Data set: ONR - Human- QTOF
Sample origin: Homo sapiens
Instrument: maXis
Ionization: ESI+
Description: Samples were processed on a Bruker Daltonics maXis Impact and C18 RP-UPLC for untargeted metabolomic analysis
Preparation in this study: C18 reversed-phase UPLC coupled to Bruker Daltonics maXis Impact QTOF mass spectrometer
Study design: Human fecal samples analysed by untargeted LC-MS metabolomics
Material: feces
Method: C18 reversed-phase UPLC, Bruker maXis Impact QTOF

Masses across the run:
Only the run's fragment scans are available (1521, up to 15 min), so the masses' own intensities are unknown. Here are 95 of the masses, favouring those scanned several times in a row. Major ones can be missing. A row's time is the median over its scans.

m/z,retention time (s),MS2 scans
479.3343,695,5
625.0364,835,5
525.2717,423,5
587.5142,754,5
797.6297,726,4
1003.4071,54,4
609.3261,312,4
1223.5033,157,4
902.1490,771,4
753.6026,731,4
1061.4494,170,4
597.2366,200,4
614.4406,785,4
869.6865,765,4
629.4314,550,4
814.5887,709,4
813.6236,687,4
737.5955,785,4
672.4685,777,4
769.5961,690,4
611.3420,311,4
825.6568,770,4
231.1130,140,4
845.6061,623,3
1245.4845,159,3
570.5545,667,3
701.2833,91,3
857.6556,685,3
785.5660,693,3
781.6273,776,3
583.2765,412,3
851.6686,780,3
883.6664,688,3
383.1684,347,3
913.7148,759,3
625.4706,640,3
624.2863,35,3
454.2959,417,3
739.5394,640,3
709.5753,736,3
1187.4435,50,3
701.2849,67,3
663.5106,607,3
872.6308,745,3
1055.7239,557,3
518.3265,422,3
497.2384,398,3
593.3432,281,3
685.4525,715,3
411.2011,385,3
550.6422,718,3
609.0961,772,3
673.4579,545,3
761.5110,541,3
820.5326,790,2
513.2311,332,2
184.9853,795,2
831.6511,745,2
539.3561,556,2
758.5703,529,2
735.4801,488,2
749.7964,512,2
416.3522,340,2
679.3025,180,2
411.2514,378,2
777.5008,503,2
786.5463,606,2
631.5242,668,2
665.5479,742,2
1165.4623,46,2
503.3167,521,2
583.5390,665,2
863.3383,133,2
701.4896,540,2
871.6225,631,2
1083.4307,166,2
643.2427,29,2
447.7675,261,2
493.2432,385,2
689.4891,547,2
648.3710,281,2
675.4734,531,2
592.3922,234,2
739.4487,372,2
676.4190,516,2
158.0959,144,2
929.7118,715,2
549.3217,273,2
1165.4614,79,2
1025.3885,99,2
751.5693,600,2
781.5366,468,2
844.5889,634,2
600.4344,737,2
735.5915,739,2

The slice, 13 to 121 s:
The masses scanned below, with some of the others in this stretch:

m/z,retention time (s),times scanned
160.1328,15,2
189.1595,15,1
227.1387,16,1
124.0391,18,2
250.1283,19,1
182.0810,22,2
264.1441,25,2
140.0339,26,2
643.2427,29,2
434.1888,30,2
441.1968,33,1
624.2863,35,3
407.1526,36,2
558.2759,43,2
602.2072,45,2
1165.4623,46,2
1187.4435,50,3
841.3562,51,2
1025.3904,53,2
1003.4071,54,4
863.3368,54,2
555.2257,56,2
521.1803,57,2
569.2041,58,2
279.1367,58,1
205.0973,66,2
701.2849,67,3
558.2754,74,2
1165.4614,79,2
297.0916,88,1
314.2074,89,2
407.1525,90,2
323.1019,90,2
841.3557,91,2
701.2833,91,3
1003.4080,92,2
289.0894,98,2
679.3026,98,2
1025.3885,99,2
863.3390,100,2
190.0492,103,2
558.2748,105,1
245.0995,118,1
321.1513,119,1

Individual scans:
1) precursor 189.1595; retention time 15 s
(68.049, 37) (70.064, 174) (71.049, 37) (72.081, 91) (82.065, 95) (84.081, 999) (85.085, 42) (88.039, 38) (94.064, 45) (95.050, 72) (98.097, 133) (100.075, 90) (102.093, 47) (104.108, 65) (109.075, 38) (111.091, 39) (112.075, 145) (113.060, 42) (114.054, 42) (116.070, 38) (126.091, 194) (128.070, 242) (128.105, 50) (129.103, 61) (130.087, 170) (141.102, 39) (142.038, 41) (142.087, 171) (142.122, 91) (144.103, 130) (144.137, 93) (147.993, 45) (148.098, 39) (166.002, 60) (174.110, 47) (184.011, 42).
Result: Assigned ions: 126.091 C7H12NO+, 84.081 C5H10N+, 70.064 C4H8N+. Tentative composition C9H21N2O2+.

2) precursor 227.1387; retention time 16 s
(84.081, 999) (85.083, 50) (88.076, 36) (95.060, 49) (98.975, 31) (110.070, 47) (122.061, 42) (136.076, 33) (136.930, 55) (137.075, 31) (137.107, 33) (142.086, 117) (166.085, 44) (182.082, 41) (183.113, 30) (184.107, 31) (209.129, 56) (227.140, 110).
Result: Formula candidates: C11H19N2O3+, score 0.77. The first would be C11H18N2O3 as [M+H]+. Assuming C11H19N2O3+: assigned product ions: 209.129 C11H17N2O2+, 142.086 C7H12NO2+, 84.081 C5H10N+.

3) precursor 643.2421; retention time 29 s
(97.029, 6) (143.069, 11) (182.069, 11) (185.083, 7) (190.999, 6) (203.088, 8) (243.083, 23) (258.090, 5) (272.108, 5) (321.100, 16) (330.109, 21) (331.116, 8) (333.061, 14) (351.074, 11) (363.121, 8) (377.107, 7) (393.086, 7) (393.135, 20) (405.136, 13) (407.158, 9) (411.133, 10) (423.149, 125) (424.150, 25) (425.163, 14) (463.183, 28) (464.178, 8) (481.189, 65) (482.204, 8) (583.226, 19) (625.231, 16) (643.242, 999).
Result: Formula candidates: C34H35N4O9+, score 0.13. Precursor loses H2O to 625.231, C6H10O5 to 481.189.

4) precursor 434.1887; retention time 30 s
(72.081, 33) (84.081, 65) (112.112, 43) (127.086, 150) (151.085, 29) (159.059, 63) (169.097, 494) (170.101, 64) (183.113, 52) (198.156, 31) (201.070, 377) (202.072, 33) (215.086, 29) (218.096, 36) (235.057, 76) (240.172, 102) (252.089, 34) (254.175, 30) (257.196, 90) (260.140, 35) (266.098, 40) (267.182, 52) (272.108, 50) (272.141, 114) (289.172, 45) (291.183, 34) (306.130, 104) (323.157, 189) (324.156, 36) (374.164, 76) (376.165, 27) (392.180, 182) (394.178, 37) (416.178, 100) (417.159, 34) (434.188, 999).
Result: Assigned ions: 392.180 C15H30N5O3S2+, 240.172 C12H22N3O2+, 169.097 C8H13N2O2+, 127.086 C6H11N2O+. Ion C17H32N5O4S2+, likely [M+H]+ of C17H31N5O4S2; structure open.

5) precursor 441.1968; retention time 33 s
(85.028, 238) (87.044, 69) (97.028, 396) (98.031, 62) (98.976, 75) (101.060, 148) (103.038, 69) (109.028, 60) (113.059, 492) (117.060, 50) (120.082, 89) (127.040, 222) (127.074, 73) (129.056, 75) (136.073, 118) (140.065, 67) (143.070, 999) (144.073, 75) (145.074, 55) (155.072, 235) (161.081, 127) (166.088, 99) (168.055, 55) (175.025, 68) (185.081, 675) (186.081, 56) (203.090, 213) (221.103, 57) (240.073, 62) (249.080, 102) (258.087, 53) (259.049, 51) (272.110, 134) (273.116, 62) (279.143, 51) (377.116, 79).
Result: Formula candidates: C23H29N4O3S+, score 0.12. By mass alone: 103.038 C4H7O3+, 87.044 C4H7O2+.

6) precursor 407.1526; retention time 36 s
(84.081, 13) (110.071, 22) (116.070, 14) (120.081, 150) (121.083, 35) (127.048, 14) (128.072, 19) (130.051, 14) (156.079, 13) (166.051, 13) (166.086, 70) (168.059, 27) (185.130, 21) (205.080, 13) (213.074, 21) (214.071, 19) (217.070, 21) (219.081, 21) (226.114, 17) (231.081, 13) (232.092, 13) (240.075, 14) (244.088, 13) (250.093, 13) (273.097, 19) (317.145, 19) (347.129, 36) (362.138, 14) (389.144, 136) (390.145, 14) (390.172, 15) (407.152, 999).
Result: Formula candidates: C19H21F2N4O4+, score 0.65. The first would be C19H20F2N4O4 as [M+H]+. Assuming C19H21F2N4O4+: fragment formulas: 389.144 C19H19F2N4O3+, 185.130 C9H17N2O2+. Precursor loses H2O to 389.144, C2H4O2 to 347.129.

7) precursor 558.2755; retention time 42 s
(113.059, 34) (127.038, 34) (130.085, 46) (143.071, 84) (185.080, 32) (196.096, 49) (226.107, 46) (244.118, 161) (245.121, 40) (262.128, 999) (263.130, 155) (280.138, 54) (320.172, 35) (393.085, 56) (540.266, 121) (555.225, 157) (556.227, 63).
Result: Formula candidates: C30H40NO9+, score 0.48; C27H44NO9S+, score 0.13. Precursor loses H2O to 540.266.

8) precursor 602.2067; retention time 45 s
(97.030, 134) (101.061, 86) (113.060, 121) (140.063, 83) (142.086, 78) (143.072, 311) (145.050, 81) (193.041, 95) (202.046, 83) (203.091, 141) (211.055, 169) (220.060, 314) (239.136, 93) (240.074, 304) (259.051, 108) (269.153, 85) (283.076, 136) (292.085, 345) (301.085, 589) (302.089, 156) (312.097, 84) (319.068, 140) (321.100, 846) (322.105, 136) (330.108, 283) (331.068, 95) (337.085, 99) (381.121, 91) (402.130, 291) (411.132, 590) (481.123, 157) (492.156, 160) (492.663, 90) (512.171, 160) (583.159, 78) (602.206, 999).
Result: Formula candidates: C26H36NO15+, score 0.16.

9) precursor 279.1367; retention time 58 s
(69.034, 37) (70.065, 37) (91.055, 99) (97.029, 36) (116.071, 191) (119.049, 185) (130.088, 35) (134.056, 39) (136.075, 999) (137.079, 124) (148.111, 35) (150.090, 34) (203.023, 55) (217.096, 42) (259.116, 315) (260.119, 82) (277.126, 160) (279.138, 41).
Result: Assigned product ions: 136.075 C8H10NO+, 119.049 C8H7O+, 116.071 C5H10NO2+. [M+H]+ of C14H18N2O4; probably tyrosyl-proline, NC(Cc1ccc(O)cc1)C(=O)N1CCCC1C(=O)O or a near isomer.

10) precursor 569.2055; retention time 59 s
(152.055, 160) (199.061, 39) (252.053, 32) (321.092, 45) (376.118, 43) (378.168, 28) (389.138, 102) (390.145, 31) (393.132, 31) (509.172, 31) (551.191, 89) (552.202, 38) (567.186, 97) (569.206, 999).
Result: Formula candidates: C31H29N4O7+, score 0.16; C36H29N2O5+, score 0.11. Precursor loses H2O to 551.191, C6H12O6 to 389.138.

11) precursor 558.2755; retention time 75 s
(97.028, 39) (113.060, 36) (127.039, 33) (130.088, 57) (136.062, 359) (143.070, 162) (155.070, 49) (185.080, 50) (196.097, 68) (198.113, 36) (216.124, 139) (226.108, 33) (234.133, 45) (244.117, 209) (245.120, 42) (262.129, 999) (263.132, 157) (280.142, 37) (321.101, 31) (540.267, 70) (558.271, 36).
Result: Formula candidates: C27H44NO9S+, score 0.50; C30H40NO9+, score 0.43. Assuming C27H44NO9S+: fragments: 216.124 C10H18NO4+, 143.070 C7H11O3+, 136.062 C4H10NO4+.

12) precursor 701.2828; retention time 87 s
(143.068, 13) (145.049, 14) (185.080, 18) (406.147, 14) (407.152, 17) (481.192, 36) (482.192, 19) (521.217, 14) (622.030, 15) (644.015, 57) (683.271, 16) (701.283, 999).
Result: Precursor loses H2O to 683.271, C6H12O6 to 521.217.

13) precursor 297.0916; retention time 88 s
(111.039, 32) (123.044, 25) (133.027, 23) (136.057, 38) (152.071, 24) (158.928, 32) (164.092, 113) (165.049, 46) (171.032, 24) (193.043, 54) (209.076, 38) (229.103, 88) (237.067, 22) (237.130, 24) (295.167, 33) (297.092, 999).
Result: Formula candidates: C13H17N2O4S+, score 0.31. Precursor loses C5H8O4 to 165.049.

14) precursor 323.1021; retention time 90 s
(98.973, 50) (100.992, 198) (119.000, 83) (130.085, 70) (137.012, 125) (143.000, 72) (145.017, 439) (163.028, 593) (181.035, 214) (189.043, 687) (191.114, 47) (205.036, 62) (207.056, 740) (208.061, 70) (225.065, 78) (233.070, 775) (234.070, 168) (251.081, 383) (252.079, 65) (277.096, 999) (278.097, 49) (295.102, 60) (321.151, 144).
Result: Reads as metal adduct ion.

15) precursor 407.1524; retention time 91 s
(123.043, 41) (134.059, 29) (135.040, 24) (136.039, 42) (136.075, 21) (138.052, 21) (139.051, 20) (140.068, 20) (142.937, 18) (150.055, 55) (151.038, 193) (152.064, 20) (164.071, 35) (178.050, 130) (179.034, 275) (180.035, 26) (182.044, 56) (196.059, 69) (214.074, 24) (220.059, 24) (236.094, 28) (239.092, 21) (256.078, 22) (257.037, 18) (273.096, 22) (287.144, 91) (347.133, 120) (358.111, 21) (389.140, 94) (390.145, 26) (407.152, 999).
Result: Precursor loses H2O to 389.140, C2H4O2 to 347.133.

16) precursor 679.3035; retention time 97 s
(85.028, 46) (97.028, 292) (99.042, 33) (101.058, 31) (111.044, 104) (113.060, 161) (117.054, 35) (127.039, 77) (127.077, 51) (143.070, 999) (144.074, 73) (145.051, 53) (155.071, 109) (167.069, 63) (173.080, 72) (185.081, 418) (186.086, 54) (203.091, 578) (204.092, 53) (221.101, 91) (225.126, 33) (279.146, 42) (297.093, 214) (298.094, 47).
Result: Fragment formulas: 203.091 C9H15O5+, 185.081 C9H13O4+, 143.070 C7H11O3+. Tentative composition C27H51O19+.

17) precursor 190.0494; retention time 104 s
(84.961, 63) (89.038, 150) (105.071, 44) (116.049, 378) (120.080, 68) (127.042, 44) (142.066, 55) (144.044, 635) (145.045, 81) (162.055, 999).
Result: Assigned product ions: 162.055 C9H8NO2+, 144.044 C9H6NO+, 116.049 C8H6N+. [M+H]+ of C10H7NO3, probably Kynurenic acid, O=C(O)c1cc(=O)c2ccccc2[nH]1.
Chance of each structure for C10H7NO3 [M+H]+:
- Kynurenic acid, O=C(O)c1cc(=O)c2ccccc2[nH]1: 0.77
- 8-hydroxy-2-quinolinecarboxylic acid, O=C(O)c1ccc2cccc(O)c2n1: 0.05
- none of these: 0.18

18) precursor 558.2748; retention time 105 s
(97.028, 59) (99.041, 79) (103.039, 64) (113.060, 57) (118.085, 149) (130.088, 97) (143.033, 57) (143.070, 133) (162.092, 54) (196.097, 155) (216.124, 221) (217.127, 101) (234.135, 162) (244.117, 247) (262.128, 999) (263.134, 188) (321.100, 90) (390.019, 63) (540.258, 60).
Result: Assigned ions: 262.128 C11H20NO6+, 244.117 C11H18NO5+, 234.135 C10H20NO5+, 216.124 C10H18NO4+. Ion C23H44NO14+, likely [M+H]+ of C23H43NO14; structure open.

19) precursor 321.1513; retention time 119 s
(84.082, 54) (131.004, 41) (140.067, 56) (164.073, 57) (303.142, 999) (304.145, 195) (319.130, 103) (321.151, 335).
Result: Precursor loses H2O to 303.142. By mass alone: 84.082 C5H10N+.

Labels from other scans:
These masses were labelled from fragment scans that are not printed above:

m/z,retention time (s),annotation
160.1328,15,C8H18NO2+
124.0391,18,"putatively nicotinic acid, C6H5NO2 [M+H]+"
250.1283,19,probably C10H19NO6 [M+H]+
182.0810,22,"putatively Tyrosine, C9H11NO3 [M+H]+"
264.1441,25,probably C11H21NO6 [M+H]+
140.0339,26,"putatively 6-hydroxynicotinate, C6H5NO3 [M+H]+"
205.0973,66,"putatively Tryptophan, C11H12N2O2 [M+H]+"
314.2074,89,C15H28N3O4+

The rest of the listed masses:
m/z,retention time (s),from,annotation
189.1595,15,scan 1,tentatively C9H21N2O2+
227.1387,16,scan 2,unassigned
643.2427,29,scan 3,unassigned
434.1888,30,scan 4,probably C17H31N5O4S2 [M+H]+
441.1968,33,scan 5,unassigned
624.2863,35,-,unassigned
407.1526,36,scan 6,unassigned
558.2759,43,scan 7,unassigned
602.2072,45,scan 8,unassigned
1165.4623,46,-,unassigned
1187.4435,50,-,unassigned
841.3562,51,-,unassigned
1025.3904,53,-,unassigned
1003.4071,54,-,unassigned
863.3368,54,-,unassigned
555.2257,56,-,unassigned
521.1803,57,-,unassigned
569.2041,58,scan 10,unassigned
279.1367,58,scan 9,"likely tyrosyl-proline or an isomer, C14H18N2O4 [M+H]+"
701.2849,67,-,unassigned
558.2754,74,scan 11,unassigned
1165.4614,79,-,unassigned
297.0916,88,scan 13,unassigned
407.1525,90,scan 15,unassigned
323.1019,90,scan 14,probably a metal adduct ion
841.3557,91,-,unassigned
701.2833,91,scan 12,unassigned
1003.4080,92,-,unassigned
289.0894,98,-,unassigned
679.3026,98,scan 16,tentatively C27H51O19+
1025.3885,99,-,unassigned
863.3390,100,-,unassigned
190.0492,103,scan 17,"likely Kynurenic acid, C10H7NO3 [M+H]+"
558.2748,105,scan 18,probably C23H43NO14 [M+H]+
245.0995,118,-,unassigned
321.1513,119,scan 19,unassigned